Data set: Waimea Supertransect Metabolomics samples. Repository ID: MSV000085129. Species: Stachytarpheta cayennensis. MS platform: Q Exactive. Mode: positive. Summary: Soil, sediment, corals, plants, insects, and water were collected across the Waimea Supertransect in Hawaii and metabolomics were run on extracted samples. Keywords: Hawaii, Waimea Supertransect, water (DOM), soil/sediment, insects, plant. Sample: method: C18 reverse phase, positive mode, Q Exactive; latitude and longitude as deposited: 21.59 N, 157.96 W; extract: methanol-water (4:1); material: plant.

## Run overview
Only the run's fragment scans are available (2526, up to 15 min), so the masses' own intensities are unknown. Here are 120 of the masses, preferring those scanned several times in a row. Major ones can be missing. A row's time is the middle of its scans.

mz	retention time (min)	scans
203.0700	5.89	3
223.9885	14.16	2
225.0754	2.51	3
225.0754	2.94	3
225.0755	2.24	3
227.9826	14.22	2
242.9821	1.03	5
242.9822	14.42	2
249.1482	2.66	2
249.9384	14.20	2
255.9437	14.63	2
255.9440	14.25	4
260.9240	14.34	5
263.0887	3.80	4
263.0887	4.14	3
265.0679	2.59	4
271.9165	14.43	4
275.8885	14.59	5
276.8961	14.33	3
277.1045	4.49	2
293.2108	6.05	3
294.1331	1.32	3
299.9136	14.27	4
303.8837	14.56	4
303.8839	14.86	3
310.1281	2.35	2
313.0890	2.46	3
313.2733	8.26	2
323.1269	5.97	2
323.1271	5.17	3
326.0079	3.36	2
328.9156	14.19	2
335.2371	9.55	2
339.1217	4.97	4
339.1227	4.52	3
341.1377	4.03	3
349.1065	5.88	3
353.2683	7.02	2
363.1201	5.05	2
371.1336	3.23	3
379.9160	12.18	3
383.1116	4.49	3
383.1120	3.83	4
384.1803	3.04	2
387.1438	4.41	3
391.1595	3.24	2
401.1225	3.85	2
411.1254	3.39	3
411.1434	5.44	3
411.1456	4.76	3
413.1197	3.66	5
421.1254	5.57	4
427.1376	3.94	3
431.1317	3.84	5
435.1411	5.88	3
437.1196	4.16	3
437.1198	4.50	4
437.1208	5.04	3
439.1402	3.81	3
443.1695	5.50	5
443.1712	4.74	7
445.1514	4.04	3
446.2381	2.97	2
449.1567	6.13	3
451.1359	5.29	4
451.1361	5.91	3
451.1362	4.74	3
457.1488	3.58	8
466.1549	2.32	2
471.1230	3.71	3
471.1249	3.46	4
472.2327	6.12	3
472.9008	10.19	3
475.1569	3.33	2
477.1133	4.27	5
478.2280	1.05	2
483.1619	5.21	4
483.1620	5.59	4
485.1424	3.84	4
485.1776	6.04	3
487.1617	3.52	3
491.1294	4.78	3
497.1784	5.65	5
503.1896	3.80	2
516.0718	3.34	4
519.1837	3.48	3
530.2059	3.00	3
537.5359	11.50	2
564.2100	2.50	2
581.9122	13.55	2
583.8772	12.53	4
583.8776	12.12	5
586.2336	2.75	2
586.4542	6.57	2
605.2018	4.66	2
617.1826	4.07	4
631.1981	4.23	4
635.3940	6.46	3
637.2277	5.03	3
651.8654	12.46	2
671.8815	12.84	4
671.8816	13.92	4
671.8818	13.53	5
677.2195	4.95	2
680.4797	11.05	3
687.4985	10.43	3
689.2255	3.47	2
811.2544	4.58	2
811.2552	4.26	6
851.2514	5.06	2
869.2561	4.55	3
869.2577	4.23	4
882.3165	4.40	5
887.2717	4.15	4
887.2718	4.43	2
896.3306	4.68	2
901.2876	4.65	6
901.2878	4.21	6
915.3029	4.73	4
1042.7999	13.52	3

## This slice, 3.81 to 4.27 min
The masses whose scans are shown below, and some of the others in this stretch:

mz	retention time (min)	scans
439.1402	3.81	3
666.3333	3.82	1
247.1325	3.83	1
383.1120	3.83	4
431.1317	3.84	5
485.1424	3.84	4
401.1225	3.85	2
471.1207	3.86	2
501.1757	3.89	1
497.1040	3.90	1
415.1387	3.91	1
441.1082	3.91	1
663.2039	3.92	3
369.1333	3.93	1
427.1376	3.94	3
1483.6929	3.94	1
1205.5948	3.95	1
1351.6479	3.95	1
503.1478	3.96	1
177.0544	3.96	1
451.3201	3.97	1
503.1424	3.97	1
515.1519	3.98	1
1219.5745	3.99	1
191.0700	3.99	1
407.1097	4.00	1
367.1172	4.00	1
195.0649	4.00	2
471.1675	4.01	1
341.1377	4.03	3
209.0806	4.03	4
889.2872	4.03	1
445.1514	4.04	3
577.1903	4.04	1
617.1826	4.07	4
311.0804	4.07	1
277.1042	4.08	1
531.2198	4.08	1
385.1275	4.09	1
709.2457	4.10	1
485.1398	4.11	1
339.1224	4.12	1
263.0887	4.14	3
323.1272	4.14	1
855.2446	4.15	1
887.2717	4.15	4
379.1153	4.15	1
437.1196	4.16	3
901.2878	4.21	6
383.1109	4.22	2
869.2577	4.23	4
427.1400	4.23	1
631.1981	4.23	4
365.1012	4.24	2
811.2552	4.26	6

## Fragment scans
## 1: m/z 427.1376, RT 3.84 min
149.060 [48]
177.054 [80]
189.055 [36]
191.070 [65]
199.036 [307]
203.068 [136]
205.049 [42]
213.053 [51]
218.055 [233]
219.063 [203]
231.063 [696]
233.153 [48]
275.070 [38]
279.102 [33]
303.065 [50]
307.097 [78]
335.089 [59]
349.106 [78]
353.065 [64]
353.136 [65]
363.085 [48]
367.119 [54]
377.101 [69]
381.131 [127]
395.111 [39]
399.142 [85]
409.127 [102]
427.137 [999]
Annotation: Probably not a sample metabolite as such: calcium adduct ion, CaC18H26N3O5Na+. (p = 0.67)

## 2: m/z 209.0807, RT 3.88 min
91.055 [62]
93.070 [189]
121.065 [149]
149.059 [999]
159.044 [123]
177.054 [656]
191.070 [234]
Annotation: Ion formula C11H13O4+; adduct and structure open. (p = 1.00).
Peaks: 191.070 = C11H11O3+; 177.054 = C10H9O3+; 159.044 = C10H7O2+; 149.059 = C9H9O2+; 121.065 = C8H9O+; 93.070 = C7H9+; 91.055 = C7H7+

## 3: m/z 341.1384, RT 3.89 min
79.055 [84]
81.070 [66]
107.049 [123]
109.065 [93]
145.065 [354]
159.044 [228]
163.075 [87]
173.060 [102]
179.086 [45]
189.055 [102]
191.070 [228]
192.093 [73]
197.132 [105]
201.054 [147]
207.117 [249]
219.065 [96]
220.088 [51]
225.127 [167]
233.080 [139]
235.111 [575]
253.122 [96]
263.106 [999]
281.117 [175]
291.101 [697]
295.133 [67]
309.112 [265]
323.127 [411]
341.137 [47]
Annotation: Ion formula C20H21O5+; adduct and structure open. (p = 1.00).
Peaks: 341.137 = C20H21O5+ precursor; 309.112 = C19H17O4+; 295.133 = C19H19O3+; 291.101 = C19H15O3+; 281.117 = C18H17O3+; 263.106 = C18H15O2+; 253.122 = C17H17O2+; 235.111 = C17H15O+; 225.127 = C16H17O+; 219.065 = C12H11O4+; 207.117 = C16H15+; 201.054 = C12H9O3+; 197.132 = C15H17+; 191.070 = C11H11O3+; 189.055 = C11H9O3+; 179.086 = C14H11+; 173.060 = C11H9O2+; 163.075 = C10H11O2+; 159.044 = C10H7O2+; 145.065 = C10H9O+; 109.065 = C7H9O+; 107.049 = C7H7O+; 81.070 = C6H9+; 79.055 = C6H7+

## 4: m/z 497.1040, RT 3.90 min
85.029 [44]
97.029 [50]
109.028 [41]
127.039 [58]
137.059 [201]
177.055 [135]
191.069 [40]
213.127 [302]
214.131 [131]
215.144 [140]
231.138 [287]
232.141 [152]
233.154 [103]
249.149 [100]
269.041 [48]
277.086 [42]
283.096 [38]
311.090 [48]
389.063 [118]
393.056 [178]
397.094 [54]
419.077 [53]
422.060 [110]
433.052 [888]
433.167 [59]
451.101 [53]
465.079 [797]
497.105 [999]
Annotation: Neutral losses: CH4O to 465.079. Tentative formulas, best first: C20H21N2O13+ 0.59; C21H25N2O8S2+ 0.40. Top candidate: [M+H]+ of C20H20N2O13. Assuming C20H21N2O13+: fragments: 465.079 C19H17N2O12+, 433.052 C18H13N2O11+, 393.056 C16H13N2O10+, 389.063 C17H13N2O9+, 283.096 C17H15O4+, 277.086 C18H13O3+, 269.041 C10H9N2O7+, 213.127 C15H17O+, 177.055 C10H9O3+, 137.059 C8H9O2+, 127.039 C6H7O3+, 109.028 C6H5O2+, 97.029 C5H5O2+, 85.029 C4H5O2+. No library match.

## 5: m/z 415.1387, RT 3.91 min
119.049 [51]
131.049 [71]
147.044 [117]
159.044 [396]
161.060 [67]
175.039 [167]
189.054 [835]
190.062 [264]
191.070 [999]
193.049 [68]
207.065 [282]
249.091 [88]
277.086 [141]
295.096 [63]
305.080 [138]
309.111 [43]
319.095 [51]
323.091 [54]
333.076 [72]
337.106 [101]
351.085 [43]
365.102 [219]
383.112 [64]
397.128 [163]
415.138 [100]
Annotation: Ion formula C22H23O8+; adduct and structure open. (p = 1.00).
Peaks: 415.138 = C22H23O8+ precursor; 397.128 = C22H21O7+; 383.112 = C21H19O7+; 365.102 = C21H17O6+; 337.106 = C20H17O5+; 333.076 = C20H13O5+; 323.091 = C19H15O5+; 305.080 = C19H13O4+; 295.096 = C18H15O4+; 277.086 = C18H13O3+; 249.091 = C17H13O2+; 207.065 = C11H11O4+; 193.049 = C10H9O4+; 191.070 = C11H11O3+; 190.062 = C11H10O3+•; 189.054 = C11H9O3+; 175.039 = C10H7O3+; 161.060 = C10H9O2+; 159.044 = C10H7O2+; 147.044 = C9H7O2+; 131.049 = C9H7O+; 119.049 = C8H7O+

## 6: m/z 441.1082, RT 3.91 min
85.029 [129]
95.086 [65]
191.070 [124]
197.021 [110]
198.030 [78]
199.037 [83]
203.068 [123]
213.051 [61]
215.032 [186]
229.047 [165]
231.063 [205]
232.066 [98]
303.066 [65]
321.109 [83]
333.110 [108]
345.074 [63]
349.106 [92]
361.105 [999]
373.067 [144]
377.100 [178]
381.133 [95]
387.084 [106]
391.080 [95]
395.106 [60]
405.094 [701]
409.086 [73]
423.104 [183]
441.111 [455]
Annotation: Small ions: 95.086 C7H11+, 85.029 C4H5O2+. Formula: undetermined. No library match.

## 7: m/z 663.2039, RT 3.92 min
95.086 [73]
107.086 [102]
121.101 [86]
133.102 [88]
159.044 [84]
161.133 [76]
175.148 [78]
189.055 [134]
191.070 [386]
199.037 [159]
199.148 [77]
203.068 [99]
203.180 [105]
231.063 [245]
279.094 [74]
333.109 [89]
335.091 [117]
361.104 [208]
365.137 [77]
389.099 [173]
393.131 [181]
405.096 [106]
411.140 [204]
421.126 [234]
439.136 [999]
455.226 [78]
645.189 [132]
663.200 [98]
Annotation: Small ions: 161.133 C12H17+, 133.102 C10H13+, 121.101 C9H13+, 107.086 C8H11+, 95.086 C7H11+. Formula: undetermined. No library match.

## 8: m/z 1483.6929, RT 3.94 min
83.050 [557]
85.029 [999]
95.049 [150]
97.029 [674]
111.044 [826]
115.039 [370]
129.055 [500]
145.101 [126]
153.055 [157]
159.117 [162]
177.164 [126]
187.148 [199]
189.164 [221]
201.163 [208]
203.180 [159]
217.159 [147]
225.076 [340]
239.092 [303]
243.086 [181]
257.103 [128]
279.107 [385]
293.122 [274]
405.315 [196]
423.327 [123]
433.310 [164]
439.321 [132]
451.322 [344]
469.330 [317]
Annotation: Small ions: 159.117 C12H15+, 153.055 C8H9O3+, 145.101 C11H13+, 129.055 C6H9O3+, 115.039 C5H7O3+, 111.044 C6H7O2+, 97.029 C5H5O2+, 95.049 C6H7O+, 85.029 C4H5O2+, 83.050 C5H7O+. Formula: undetermined. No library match.

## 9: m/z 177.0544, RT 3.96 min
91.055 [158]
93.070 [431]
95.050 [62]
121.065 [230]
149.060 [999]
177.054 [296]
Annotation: Ion formula C10H9O3+; adduct and structure open. (p = 1.00).
Peaks: 177.054 = C10H9O3+ precursor; 149.060 = C9H9O2+; 121.065 = C8H9O+; 95.050 = C6H7O+; 93.070 = C7H9+; 91.055 = C7H7+

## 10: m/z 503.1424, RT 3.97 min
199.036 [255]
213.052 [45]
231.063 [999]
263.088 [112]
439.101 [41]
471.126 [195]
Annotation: Tentative formulas, best first: C20H28N2O11P+ 0.55. Top candidate: [M+H]+ of C20H27N2O11P. Assuming C20H28N2O11P+: fragments: 263.088 C9H15N2O7+, 231.063 C6H16O7P+, 213.052 C6H14O6P+, 199.036 C5H12O6P+. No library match.

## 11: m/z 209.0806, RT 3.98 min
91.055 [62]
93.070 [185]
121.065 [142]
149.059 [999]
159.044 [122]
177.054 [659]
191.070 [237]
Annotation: Ion formula C11H13O4+; adduct and structure open. (p = 1.00).
Peaks: 191.070 = C11H11O3+; 177.054 = C10H9O3+; 159.044 = C10H7O2+; 149.059 = C9H9O2+; 121.065 = C8H9O+; 93.070 = C7H9+; 91.055 = C7H7+

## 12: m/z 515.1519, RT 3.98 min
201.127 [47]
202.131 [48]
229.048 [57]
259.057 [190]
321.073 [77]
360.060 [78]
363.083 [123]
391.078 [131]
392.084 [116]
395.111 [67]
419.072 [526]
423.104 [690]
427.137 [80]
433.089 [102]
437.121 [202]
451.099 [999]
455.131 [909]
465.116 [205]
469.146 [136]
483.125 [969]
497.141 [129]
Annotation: Ion formula probably C24H28NaO11+. Another ion of the same compound would help confirm this. (p = 0.63).
Peaks: 497.141 = C24H26NaO10+; 469.146 = C23H26NaO9+; 455.131 = C22H24NaO9+; 437.121 = C22H22NaO8+; 427.137 = C21H24NaO8+; 423.104 = C21H20NaO8+; 395.111 = C20H20NaO7+; 321.073 = C17H14NaO5+; 259.057 = C12H12NaO5+; 229.048 = C11H10NaO4+; 201.127 = C14H17O+

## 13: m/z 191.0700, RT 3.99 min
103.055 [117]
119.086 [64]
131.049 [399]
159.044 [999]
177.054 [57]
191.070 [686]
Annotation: Ion formula C11H11O3+; adduct and structure open. Possibly formed in the source. (p = 1.00).
Peaks: 191.070 = C11H11O3+ precursor; 177.054 = C10H9O3+; 159.044 = C10H7O2+; 131.049 = C9H7O+; 119.086 = C9H11+; 103.055 = C8H7+

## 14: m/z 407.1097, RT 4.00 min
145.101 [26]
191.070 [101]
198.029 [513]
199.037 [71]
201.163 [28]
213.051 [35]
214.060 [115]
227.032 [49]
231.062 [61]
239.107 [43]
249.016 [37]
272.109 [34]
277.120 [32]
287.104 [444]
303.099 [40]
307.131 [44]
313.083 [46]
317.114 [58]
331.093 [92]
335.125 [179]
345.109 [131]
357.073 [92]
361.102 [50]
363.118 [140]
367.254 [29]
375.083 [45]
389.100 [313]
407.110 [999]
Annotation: Ion formula probably C21H20NaO7+. Another ion of the same compound would help confirm this. (p = 0.78).
Peaks: 407.110 = C21H20NaO7+ precursor; 389.100 = C21H18NaO6+; 335.125 = C19H20NaO4+; 317.114 = C19H18NaO3+; 313.083 = C19H14NaO3+; 307.131 = C18H20NaO3+; 303.099 = C18H16NaO3+; 287.104 = C18H16NaO2+; 277.120 = C17H18NaO2+; 239.107 = C16H15O2+; 231.062 = C11H12NaO4+; 227.032 = C11H8NaO4+; 214.060 = C11H11NaO3+•; 213.051 = C11H10NaO3+; 199.037 = C10H8NaO3+; 198.029 = C10H7NaO3+•; 191.070 = C11H11O3+; 145.101 = C11H13+

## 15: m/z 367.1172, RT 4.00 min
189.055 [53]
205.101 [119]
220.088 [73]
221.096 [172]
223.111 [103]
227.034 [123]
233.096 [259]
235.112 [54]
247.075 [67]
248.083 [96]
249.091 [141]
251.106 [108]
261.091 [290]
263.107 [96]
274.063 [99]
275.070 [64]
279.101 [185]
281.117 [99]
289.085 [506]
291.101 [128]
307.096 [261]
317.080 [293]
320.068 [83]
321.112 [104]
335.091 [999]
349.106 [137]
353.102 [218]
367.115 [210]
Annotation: C21H19O6+; most likely C21H18O6 as [M+H]+. No structure assigned. (p = 0.88).
Peaks: 367.115 = C21H19O6+ precursor; 353.102 = C20H17O6+; 335.091 = C20H15O5+; 321.112 = C20H17O4+; 281.117 = C18H17O3+; 279.101 = C18H15O3+; 275.070 = C18H11O3+; 263.107 = C18H15O2+; 261.091 = C18H13O2+; 251.106 = C17H15O2+; 249.091 = C17H13O2+; 247.075 = C17H11O2+; 235.112 = C17H15O+; 233.096 = C17H13O+; 227.034 = C13H7O4+; 223.111 = C16H15O+; 221.096 = C16H13O+; 205.101 = C16H13+; 189.055 = C11H9O3+

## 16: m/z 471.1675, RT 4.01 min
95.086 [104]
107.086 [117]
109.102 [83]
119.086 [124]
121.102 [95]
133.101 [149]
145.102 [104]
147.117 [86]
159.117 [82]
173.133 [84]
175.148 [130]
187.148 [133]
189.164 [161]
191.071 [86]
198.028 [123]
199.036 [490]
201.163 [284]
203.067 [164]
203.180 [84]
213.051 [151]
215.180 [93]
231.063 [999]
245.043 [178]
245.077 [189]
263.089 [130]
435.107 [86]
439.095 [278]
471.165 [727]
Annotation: Small ions: 173.133 C13H17+, 159.117 C12H15+, 147.117 C11H15+, 145.102 C11H13+, 133.101 C10H13+, 119.086 C9H11+. Formula: undetermined. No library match.

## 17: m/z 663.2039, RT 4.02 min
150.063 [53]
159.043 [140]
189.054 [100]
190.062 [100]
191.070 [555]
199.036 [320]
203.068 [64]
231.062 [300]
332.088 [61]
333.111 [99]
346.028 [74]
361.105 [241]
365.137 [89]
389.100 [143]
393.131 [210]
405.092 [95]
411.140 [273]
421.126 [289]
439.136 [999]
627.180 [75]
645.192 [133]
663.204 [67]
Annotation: Formula only (level 4): C30H25F3N10O5, [M+H]+.
Peaks: 663.204 = C30H26F3N10O5+ precursor; 645.192 = C30H24F3N10O4+; 346.028 = C15H6F2N3O5+

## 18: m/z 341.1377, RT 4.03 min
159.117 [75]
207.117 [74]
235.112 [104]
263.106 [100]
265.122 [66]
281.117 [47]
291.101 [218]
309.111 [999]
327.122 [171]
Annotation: C20H21O5+; most likely C20H20O5 as [M+H]+. No structure assigned. (p = 0.77).
Peaks: 327.122 = C19H19O5+; 309.111 = C19H17O4+; 291.101 = C19H15O3+; 281.117 = C18H17O3+; 265.122 = C18H17O2+; 263.106 = C18H15O2+; 235.112 = C17H15O+; 207.117 = C16H15+; 159.117 = C12H15+

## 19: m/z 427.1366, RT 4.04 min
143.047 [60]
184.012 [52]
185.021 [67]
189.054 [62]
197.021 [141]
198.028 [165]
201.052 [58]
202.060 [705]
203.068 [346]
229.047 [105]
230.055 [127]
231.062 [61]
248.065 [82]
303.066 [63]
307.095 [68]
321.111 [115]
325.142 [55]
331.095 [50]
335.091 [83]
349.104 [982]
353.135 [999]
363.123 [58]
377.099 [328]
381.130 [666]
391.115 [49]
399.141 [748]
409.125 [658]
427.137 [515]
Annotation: Probably not a sample metabolite as such: calcium adduct ion, CaC15H28N2O8Na+. (p = 0.54)

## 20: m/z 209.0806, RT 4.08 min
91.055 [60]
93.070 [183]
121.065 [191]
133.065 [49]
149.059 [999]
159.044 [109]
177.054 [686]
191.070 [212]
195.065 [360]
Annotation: Ion formula C11H13O4+; adduct and structure open. (p = 1.00).
Peaks: 195.065 = C10H11O4+; 191.070 = C11H11O3+; 177.054 = C10H9O3+; 159.044 = C10H7O2+; 149.059 = C9H9O2+; 133.065 = C9H9O+; 121.065 = C8H9O+; 93.070 = C7H9+; 91.055 = C7H7+

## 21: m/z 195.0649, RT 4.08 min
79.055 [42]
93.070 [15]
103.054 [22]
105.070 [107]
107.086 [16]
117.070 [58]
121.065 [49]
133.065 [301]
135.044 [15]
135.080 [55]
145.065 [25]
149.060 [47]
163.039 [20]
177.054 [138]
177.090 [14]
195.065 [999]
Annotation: Ion formula C10H11O4+; adduct and structure open. (p = 1.00).
Peaks: 195.065 = C10H11O4+ precursor; 177.054 = C10H9O3+; 163.039 = C9H7O3+; 149.060 = C9H9O2+; 135.044 = C8H7O2+; 133.065 = C9H9O+; 121.065 = C8H9O+; 117.070 = C9H9+; 107.086 = C8H11+; 105.070 = C8H9+; 103.054 = C8H7+; 93.070 = C7H9+; 79.055 = C6H7+

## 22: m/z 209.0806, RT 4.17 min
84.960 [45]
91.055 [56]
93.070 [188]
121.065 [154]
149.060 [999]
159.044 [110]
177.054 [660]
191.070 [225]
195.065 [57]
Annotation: Ion formula C11H13O4+; adduct and structure open. (p = 1.00).
Peaks: 195.065 = C10H11O4+; 191.070 = C11H11O3+; 177.054 = C10H9O3+; 159.044 = C10H7O2+; 149.060 = C9H9O2+; 121.065 = C8H9O+; 93.070 = C7H9+; 91.055 = C7H7+

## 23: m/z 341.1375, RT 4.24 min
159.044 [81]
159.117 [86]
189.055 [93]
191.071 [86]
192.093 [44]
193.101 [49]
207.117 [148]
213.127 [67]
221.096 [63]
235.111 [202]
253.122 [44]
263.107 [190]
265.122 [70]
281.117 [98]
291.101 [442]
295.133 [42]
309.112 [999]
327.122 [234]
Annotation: C20H21O5+; most likely C20H20O5 as [M+H]+. No structure assigned. (p = 0.77).
Peaks: 327.122 = C19H19O5+; 309.112 = C19H17O4+; 295.133 = C19H19O3+; 291.101 = C19H15O3+; 281.117 = C18H17O3+; 265.122 = C18H17O2+; 263.107 = C18H15O2+; 253.122 = C17H17O2+; 235.111 = C17H15O+; 221.096 = C16H13O+; 213.127 = C15H17O+; 207.117 = C16H15+; 193.101 = C15H13+; 191.071 = C11H11O3+; 189.055 = C11H9O3+; 159.117 = C12H15+; 159.044 = C10H7O2+

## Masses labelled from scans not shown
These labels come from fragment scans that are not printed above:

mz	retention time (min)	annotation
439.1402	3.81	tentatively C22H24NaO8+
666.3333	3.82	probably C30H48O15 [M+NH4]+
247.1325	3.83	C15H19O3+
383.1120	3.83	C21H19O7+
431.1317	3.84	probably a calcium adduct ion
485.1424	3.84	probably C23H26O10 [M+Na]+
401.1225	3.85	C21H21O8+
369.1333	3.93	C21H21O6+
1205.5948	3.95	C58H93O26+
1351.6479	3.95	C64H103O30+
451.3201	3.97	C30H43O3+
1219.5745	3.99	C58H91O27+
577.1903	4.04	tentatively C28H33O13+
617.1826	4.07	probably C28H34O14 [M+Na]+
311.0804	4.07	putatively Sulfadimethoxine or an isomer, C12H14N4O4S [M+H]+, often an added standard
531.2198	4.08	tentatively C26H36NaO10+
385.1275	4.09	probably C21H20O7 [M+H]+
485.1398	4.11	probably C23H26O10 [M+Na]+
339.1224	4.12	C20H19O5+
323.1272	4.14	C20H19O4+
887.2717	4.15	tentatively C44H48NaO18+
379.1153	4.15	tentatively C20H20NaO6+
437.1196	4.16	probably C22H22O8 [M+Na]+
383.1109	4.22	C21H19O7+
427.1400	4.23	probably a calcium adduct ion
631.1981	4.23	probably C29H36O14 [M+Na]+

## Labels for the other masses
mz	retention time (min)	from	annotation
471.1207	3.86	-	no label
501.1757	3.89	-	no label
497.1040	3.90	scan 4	no label
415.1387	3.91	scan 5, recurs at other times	C22H23O8+ (perhaps background, or a peak's tail)
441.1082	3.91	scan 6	no label
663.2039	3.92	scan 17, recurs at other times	probably C30H25F3N10O5 [M+H]+ (perhaps background, or a peak's tail)
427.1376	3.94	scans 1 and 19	probably a calcium adduct ion
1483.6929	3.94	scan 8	no label
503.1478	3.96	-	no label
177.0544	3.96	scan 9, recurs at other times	C10H9O3+ (perhaps background, or a peak's tail)
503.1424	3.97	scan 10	no label
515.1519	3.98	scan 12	tentatively C24H28NaO11+
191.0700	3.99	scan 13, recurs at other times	C11H11O3+ (perhaps background, or a peak's tail)
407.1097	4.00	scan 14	tentatively C21H20NaO7+
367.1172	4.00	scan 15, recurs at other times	probably C21H18O6 [M+H]+ (perhaps background, or a peak's tail)
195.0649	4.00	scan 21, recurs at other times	C10H11O4+ (perhaps background, or a peak's tail)
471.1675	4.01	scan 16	no label
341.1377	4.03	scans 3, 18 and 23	probably C20H20O5 [M+H]+
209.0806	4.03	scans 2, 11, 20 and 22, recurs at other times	C11H13O4+ (perhaps background, or a peak's tail)
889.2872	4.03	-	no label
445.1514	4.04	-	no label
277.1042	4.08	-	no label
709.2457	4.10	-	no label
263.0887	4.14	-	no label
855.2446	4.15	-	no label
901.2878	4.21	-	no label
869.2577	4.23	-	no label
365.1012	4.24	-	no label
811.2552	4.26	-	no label